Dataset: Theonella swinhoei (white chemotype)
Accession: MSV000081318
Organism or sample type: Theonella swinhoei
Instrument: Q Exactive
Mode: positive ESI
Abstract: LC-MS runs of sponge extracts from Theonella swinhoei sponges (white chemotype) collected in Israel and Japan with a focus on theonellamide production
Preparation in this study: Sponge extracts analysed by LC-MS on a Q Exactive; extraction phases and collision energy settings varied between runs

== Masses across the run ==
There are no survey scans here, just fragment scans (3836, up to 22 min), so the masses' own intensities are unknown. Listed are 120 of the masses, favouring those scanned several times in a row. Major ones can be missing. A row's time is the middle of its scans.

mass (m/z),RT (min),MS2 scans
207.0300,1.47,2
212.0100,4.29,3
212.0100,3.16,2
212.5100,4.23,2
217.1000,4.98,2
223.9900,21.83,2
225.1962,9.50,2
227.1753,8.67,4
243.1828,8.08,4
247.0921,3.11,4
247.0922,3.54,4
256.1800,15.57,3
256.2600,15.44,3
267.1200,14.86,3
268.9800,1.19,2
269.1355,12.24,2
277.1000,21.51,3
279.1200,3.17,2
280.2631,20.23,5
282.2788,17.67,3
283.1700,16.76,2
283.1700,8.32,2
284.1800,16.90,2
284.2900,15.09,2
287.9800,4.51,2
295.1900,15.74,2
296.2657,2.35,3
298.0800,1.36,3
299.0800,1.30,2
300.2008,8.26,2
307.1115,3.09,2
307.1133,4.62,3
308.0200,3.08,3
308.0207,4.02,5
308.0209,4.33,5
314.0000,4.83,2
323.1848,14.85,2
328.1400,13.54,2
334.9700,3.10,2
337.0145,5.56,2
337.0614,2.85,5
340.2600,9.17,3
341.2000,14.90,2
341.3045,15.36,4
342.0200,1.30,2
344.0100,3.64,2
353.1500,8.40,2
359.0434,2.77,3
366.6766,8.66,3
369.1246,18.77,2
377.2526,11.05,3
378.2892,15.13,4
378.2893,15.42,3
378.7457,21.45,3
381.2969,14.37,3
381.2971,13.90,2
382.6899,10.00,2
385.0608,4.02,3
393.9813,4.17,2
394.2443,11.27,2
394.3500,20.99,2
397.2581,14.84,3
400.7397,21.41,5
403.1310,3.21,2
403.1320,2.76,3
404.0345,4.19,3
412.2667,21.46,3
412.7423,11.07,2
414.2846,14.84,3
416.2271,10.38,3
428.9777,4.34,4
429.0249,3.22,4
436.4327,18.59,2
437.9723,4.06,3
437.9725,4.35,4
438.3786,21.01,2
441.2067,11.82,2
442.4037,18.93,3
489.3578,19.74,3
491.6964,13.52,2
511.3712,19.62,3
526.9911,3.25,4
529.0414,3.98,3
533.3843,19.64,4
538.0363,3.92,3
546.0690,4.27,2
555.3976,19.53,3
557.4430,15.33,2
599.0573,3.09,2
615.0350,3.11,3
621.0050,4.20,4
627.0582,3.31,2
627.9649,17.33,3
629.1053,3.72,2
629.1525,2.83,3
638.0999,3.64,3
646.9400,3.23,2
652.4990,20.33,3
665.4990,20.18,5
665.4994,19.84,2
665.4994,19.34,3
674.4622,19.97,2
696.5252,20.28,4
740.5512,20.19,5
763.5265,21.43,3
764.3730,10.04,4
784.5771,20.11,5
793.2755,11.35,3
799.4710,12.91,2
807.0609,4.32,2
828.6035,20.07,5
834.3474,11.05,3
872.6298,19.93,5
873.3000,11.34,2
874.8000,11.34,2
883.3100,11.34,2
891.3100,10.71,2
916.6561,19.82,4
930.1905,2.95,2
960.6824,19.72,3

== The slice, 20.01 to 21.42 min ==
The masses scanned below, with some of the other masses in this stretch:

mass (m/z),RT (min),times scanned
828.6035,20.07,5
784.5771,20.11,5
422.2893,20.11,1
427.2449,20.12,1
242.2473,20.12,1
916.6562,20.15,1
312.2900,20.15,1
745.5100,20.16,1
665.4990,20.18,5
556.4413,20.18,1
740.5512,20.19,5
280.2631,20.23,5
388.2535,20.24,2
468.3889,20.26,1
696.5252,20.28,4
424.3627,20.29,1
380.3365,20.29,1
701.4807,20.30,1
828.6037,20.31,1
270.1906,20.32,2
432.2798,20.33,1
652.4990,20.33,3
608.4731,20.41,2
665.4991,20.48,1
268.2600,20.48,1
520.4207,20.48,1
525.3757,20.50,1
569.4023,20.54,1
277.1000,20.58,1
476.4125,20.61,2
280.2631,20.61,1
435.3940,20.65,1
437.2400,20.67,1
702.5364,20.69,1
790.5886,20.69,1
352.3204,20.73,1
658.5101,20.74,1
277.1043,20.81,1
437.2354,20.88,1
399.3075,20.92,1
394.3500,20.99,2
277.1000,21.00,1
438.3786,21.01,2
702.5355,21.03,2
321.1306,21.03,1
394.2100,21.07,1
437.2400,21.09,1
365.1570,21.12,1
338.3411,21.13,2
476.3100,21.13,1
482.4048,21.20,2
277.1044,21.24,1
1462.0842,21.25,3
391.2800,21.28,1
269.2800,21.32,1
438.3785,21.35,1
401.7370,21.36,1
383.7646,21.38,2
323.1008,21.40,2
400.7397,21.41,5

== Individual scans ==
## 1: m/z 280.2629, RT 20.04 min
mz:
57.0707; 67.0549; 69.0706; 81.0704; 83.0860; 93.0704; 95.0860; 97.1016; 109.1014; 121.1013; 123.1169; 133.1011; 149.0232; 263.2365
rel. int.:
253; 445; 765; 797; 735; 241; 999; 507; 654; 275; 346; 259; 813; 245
Tentatively the lipid FA 18:2 amide (C18H33NO, [M+H]+).
Assigned peaks:
  m/z 57.0707 C4H9+
  m/z 67.0549 C5H7+
  m/z 69.0706 C5H9+
  m/z 81.0704 C6H9+
  m/z 83.0860 C6H11+
  m/z 93.0704 C7H9+
  m/z 95.0860 C7H11+
  m/z 97.1016 C7H13+
  m/z 109.1014 C8H13+
  m/z 121.1013 C9H13+
  m/z 123.1169 C9H15+
  m/z 133.1011 C10H13+

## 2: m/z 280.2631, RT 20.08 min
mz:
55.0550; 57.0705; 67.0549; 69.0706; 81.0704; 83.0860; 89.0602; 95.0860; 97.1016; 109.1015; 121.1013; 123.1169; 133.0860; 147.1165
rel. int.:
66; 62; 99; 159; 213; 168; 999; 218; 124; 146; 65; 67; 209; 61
Tentative composition C18H34NO+. Much of the strong signal is not assigned to this ion.

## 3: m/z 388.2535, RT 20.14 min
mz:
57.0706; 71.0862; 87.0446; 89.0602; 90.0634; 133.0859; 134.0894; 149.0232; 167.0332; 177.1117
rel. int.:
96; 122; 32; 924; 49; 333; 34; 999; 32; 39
Likely Octaethylene glycol, OCCOCCOCCOCCOCCOCCOCCOCCO or a close isomer (C16H34O9, [M+NH4]+).
Assigned peaks:
  m/z 57.0706 C4H9+
  m/z 71.0862 C5H11+
  m/z 89.0602 C4H9O2+
  m/z 133.0859 C6H13O3+
  m/z 149.0232 C8H5O3+
Chance of each structure for C16H34O9 [M+NH4]+:
  Octaethylene glycol, OCCOCCOCCOCCOCCOCCOCCOCCO, p=0.34
  not listed, p=0.66

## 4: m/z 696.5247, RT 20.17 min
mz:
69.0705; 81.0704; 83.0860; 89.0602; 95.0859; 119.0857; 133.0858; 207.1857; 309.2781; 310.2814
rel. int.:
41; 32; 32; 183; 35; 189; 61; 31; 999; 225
Composition C36H74NO11+; not identified further.

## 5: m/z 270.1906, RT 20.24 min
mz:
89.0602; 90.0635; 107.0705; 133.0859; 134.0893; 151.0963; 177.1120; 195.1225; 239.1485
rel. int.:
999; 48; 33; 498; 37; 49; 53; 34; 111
Tentatively 2,5,8,11,14-Pentaoxahexadecan-16-ol, COCCOCCOCCOCCOCCO or a related isomer (C11H24O6, [M+NH4]+).
Assigned peaks:
  m/z 89.0602 C4H9O2+
  m/z 133.0859 C6H13O3+
  m/z 151.0963 C6H15O4+
  m/z 177.1120 C8H17O4+
Chance of each structure for C11H24O6 [M+NH4]+:
  2,5,8,11,14-Pentaoxahexadecan-16-ol, COCCOCCOCCOCCOCCO, p=0.41
  not listed, p=0.59

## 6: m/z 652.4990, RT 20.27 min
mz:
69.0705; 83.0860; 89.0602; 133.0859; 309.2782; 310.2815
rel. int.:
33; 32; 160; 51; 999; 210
Composition C34H70NO10+; not identified further.

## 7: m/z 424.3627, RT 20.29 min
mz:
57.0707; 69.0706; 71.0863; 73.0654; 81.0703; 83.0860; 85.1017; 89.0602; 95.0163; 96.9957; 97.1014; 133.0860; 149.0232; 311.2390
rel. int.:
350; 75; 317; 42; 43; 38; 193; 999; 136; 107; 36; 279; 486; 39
Likely Laureth-5, CCCCCCCCCCCCOCCOCCOCCOCCOCCO or a close isomer (C22H46O6, [M+NH4]+).
Assigned peaks:
  m/z 57.0707 C4H9+
  m/z 69.0706 C5H9+
  m/z 71.0863 C5H11+
  m/z 73.0654 C4H9O+
  m/z 81.0703 C6H9+
  m/z 85.1017 C6H13+
Chance of each structure for C22H46O6 [M+NH4]+:
  Laureth-5, CCCCCCCCCCCCOCCOCCOCCOCCOCCO, p=0.36
  CCCCCCCCC(C)CCOCCOCCOCCOCCOCCO, p=0.05
  not listed, p=0.59

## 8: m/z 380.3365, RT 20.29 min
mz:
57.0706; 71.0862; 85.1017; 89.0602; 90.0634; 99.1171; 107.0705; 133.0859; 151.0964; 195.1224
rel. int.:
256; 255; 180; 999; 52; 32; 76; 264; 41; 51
Likely 3,6,9,12-Tetraoxatetracosan-1-ol, CCCCCCCCCCCCOCCOCCOCCOCCO or a close isomer (C20H42O5, [M+NH4]+).
Assigned peaks:
  m/z 57.0706 C4H9+
  m/z 71.0862 C5H11+
  m/z 85.1017 C6H13+
  m/z 107.0705 C4H11O3+
  m/z 151.0964 C6H15O4+

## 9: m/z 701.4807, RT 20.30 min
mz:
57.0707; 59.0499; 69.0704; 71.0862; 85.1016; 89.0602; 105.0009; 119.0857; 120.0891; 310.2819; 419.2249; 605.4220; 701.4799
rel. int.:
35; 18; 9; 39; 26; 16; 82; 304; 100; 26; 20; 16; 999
Tentatively CCCCCCCCC=CCCCCCCCC(=O)OCCOCCOCCOCCOCCOCCOCCOCCOCCO or a related isomer (C36H70O11, [M+Na]+). Another ion of the same compound would help confirm this.
Assigned peaks:
  m/z 57.0707 C4H9+
  m/z 59.0499 C3H7O+
  m/z 71.0862 C5H11+
  m/z 85.1016 C6H13+
  m/z 89.0602 C4H9O2+
  m/z 119.0857 C9H11+
  m/z 701.4799 C36H70NaO11+ precursor

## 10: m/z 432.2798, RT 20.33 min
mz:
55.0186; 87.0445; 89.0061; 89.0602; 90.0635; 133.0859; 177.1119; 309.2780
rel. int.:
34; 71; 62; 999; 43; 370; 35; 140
Likely Nonaethylene glycol, OCCOCCOCCOCCOCCOCCOCCOCCOCCO or a close isomer (C18H38O10, [M+NH4]+).
Assigned peaks:
  m/z 87.0445 C4H7O2+
  m/z 89.0602 C4H9O2+
  m/z 133.0859 C6H13O3+
Chance of each structure for C18H38O10 [M+NH4]+:
  Nonaethylene glycol, OCCOCCOCCOCCOCCOCCOCCOCCOCCO, p=0.42
  not listed, p=0.58

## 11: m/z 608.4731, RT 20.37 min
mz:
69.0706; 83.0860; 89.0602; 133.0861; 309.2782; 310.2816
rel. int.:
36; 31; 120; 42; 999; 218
Ion C32H66NO9+, likely [M+NH4]+ of C32H62O9; structure open.

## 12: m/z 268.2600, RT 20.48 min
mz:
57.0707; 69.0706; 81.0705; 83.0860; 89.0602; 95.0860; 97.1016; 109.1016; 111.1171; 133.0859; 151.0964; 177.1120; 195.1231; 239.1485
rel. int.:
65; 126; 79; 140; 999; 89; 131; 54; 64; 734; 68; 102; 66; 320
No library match. Formula: undetermined.

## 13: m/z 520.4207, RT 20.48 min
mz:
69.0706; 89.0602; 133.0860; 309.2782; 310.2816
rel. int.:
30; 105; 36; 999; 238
Ion C28H58NO7+, likely [M+NH4]+ of C28H54O7; structure open. Much of the strong signal is not assigned to this ion.

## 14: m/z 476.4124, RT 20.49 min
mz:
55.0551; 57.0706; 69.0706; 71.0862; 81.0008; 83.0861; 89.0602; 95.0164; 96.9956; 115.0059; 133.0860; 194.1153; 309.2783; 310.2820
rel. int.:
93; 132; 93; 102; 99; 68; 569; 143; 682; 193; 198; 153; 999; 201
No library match. Formula: undetermined. Fragments with one fitting formula: 133.0860 C6H13O3+, 89.0602 C4H9O2+, 83.0861 C6H11+, 71.0862 C5H11+, 69.0706 C5H9+. Possible markers: 133.0860 (polyethylene glycol unit), 89.0602 (polyethylene glycol unit).

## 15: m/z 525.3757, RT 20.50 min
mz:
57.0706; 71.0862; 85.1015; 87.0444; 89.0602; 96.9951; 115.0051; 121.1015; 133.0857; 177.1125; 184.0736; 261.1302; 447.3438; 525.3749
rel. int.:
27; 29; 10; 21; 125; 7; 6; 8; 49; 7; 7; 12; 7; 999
Appears at about the same time as scan 13, and the two masses fit one molecule, C28H54O7, as [M+NH4]+ there and [M+Na]+ here. The ion is then C28H54NaO7+.
Assigned peaks:
  m/z 57.0706 C4H9+
  m/z 71.0862 C5H11+
  m/z 85.1015 C6H13+
  m/z 87.0444 C4H7O2+
  m/z 121.1015 C9H13+
  m/z 525.3749 C28H54NaO7+ precursor

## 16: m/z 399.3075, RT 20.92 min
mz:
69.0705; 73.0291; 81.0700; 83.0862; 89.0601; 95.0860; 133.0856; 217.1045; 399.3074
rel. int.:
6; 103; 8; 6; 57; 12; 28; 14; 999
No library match. Ranked ion formulas (unconfirmed): C21H44NaO5+ 0.13. Fragments with one fitting formula: 95.0860 C7H11+, 89.0601 C4H9O2+, 83.0862 C6H11+, 81.0700 C6H9+, 73.0291 C3H5O2+, 69.0705 C5H9+. Possible markers: 89.0601 (polyethylene glycol unit).

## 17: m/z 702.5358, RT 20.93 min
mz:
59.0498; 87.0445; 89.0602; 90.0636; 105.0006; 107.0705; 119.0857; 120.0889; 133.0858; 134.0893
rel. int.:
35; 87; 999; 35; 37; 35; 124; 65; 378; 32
Tentatively CCCCCCCCCCCCCOCCOCCOCCOCCOCCOCCOCCOCCOCCOCCOCCO or a related isomer (C35H72O12, [M+NH4]+).
Assigned peaks:
  m/z 87.0445 C4H7O2+
  m/z 89.0602 C4H9O2+
  m/z 119.0857 C9H11+
  m/z 133.0858 C6H13O3+

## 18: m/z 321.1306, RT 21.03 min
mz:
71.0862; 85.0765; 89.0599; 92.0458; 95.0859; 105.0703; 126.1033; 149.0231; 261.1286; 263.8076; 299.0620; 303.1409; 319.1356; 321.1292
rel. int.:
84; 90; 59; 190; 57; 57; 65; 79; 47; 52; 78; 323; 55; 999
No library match. Formula: undetermined. Fragments with one fitting formula: 126.1033 C6H12N3+, 105.0703 C8H9+, 95.0859 C7H11+, 89.0599 C4H9O2+, 85.0765 C4H9N2+, 71.0862 C5H11+. Possible markers: 89.0599 (polyethylene glycol unit).

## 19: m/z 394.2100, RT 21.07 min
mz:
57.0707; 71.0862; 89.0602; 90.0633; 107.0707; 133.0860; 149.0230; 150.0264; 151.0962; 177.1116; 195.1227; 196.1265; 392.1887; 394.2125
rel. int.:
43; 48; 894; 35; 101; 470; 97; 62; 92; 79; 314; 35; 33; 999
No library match. Formula: undetermined. Fragments with one fitting formula: 133.0860 C6H13O3+, 107.0707 C4H11O3+, 89.0602 C4H9O2+, 71.0862 C5H11+. Possible markers: 133.0860 (polyethylene glycol unit), 89.0602 (polyethylene glycol unit).

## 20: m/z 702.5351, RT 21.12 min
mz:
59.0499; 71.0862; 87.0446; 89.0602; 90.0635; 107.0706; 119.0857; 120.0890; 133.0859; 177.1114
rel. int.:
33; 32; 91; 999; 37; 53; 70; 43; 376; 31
Tentative composition C35H76NO12+.
Assigned peaks:
  m/z 87.0446 C4H7O2+
  m/z 89.0602 C4H9O2+
  m/z 107.0706 C4H11O3+
  m/z 119.0857 C9H11+
  m/z 133.0859 C6H13O3+
Chance of each structure for C35H72O12 [M+NH4]+:
  CCCCCCCCCCCCCOCCOCCOCCOCCOCCOCCOCCOCCOCCOCCOCCO, p=0.41
  not listed, p=0.59

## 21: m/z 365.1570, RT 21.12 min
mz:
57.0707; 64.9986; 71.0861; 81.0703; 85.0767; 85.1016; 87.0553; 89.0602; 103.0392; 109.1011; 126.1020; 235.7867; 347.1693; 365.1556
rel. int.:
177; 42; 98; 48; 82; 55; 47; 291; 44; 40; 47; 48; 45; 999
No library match. Formula: undetermined. Fragments with one fitting formula: 109.1011 C8H13+, 103.0392 C4H7O3+, 89.0602 C4H9O2+, 87.0553 C3H7N2O+, 85.1016 C6H13+, 85.0767 C4H9N2+, 81.0703 C6H9+, 71.0861 C5H11+. Possible markers: 89.0602 (polyethylene glycol unit).

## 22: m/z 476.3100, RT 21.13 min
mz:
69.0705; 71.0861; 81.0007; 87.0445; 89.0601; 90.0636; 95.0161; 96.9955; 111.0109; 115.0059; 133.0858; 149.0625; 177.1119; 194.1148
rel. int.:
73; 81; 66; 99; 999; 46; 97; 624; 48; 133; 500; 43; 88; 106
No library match. Formula: undetermined. Fragments with one fitting formula: 89.0601 C4H9O2+, 87.0445 C4H7O2+, 71.0861 C5H11+, 69.0705 C5H9+. Possible markers: 89.0601 (polyethylene glycol unit).

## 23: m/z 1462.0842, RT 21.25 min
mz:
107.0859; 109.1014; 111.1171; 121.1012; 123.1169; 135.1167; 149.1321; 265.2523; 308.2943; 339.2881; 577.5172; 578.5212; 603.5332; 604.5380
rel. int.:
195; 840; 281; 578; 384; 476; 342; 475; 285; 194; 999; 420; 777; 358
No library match. Formula: undetermined. Fragments with one fitting formula: 123.1169 C9H15+, 121.1012 C9H13+, 111.1171 C8H15+, 109.1014 C8H13+, 107.0859 C8H11+.

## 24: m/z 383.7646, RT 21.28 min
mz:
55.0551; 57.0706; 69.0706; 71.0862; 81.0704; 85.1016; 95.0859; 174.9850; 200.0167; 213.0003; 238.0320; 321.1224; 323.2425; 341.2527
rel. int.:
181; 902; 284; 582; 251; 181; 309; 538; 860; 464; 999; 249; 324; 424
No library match. Formula: undetermined. Fragments with one fitting formula: 95.0859 C7H11+, 85.1016 C6H13+, 81.0704 C6H9+, 71.0862 C5H11+, 69.0706 C5H9+.

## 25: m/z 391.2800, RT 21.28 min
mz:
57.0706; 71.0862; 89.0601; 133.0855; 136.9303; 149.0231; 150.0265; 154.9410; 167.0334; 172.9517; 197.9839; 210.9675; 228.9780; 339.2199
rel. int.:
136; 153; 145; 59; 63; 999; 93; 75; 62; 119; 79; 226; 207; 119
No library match. Formula: undetermined. Fragments with one fitting formula: 89.0601 C4H9O2+, 71.0862 C5H11+, 57.0706 C4H9+.

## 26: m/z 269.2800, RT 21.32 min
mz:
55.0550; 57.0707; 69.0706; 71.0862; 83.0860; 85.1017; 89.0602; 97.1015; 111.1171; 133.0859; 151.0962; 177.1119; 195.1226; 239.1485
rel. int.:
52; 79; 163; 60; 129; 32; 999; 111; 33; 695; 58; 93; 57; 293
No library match. Formula: undetermined. Fragments with one fitting formula: 69.0706 C5H9+.

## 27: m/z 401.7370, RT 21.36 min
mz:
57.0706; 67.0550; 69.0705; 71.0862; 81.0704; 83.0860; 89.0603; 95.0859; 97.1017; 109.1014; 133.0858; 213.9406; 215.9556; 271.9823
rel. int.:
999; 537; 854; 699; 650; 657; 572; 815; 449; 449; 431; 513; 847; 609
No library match. Formula: undetermined. Fragments with one fitting formula: 109.1014 C8H13+, 97.1017 C7H13+, 95.0859 C7H11+, 89.0603 C4H9O2+, 83.0860 C6H11+, 81.0704 C6H9+, 71.0862 C5H11+, 69.0705 C5H9+, 67.0550 C5H7+, 57.0706 C4H9+. Possible markers: 89.0603 (polyethylene glycol unit).

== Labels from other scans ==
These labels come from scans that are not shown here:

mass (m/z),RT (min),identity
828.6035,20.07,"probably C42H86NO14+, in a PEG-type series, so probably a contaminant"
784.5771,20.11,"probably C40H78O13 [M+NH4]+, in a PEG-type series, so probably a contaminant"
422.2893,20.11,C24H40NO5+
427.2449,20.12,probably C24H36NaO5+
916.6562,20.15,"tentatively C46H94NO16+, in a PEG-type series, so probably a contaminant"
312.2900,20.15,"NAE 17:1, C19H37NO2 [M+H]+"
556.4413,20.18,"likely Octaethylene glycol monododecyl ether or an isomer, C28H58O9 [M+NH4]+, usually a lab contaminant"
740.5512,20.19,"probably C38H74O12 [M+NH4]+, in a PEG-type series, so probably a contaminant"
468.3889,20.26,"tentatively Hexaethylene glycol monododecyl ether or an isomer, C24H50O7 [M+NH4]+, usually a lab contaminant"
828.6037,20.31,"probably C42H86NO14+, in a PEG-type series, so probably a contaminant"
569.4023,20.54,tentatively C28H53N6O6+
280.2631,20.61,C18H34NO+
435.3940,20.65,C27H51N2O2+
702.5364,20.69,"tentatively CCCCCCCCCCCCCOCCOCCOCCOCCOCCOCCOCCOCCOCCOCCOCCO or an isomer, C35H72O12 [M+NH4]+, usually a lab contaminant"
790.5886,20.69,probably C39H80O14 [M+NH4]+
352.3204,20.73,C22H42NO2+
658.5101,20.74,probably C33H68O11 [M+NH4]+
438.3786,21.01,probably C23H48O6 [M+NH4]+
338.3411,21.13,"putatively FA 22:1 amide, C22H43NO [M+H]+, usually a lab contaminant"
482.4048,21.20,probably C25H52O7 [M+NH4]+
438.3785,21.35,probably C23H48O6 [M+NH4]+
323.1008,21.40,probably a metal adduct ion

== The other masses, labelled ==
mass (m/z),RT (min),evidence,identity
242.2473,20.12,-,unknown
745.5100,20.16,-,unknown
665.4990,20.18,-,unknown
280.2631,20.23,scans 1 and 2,"tentatively FA 18:2 amide, C18H33NO [M+H]+"
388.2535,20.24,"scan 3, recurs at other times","likely Octaethylene glycol or an isomer, C16H34O9 [M+NH4]+, usually a lab contaminant (perhaps background, or a peak's tail)"
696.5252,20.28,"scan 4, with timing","probably [M+NH4]+ of the molecule that gives 701.4807 (C36H70O11), usually a lab contaminant"
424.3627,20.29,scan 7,"likely Laureth-5 or an isomer, C22H46O6 [M+NH4]+, usually a lab contaminant"
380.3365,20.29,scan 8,"likely 3,6,9,12-Tetraoxatetracosan-1-ol or an isomer, C20H42O5 [M+NH4]+, usually a lab contaminant"
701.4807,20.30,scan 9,"tentatively CCCCCCCCC=CCCCCCCCC(=O)OCCOCCOCCOCCOCCOCCOCCOCCOCCO or an isomer, C36H70O11 [M+Na]+, usually a lab contaminant"
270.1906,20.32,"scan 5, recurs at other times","tentatively 2,5,8,11,14-Pentaoxahexadecan-16-ol or an isomer, C11H24O6 [M+NH4]+, usually a lab contaminant (perhaps background, or a peak's tail)"
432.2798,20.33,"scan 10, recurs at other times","likely Nonaethylene glycol or an isomer, C18H38O10 [M+NH4]+, usually a lab contaminant (perhaps background, or a peak's tail)"
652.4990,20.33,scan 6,"probably C34H70NO10+, in a PEG-type series, so probably a contaminant"
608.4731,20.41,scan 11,"probably C32H62O9 [M+NH4]+, in a PEG-type series, so probably a contaminant"
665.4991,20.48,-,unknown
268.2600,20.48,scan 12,unknown
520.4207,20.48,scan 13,probably C28H54O7 [M+NH4]+ (the spectrum may be mixed)
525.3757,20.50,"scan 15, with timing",probably [M+Na]+ of the molecule that gives 520.4207 (C28H54O7)
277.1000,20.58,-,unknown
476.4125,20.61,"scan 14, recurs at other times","unknown (perhaps background, or a peak's tail)"
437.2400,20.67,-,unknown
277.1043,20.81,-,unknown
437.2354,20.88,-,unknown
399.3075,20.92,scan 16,unknown
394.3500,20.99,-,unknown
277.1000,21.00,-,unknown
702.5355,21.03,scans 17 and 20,"tentatively CCCCCCCCCCCCCOCCOCCOCCOCCOCCOCCOCCOCCOCCOCCOCCO or an isomer, C35H72O12 [M+NH4]+, usually a lab contaminant"
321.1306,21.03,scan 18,unknown
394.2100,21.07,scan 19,unknown
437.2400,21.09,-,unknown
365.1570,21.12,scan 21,unknown
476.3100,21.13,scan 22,unknown
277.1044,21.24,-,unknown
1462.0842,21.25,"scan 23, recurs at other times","unknown (perhaps background, or a peak's tail)"
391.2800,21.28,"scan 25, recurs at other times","unknown (perhaps background, or a peak's tail)"
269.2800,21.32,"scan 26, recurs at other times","unknown (perhaps background, or a peak's tail)"
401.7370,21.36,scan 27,unknown
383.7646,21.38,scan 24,unknown
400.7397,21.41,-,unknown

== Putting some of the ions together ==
- At 20.30 min, 2 masses probably come from one molecule, tentatively CCCCCCCCC=CCCCCCCCC(=O)OCCOCCOCCOCCOCCOCCOCCOCCOCCO or an isomer (C36H70O11), usually a lab contaminant: 701.4807 [M+Na]+ and 696.5252 [M+NH4]+.
- At 20.48 min, 2 masses probably come from one molecule, C28H54O7: 520.4207 [M+NH4]+ and 525.3757 [M+Na]+.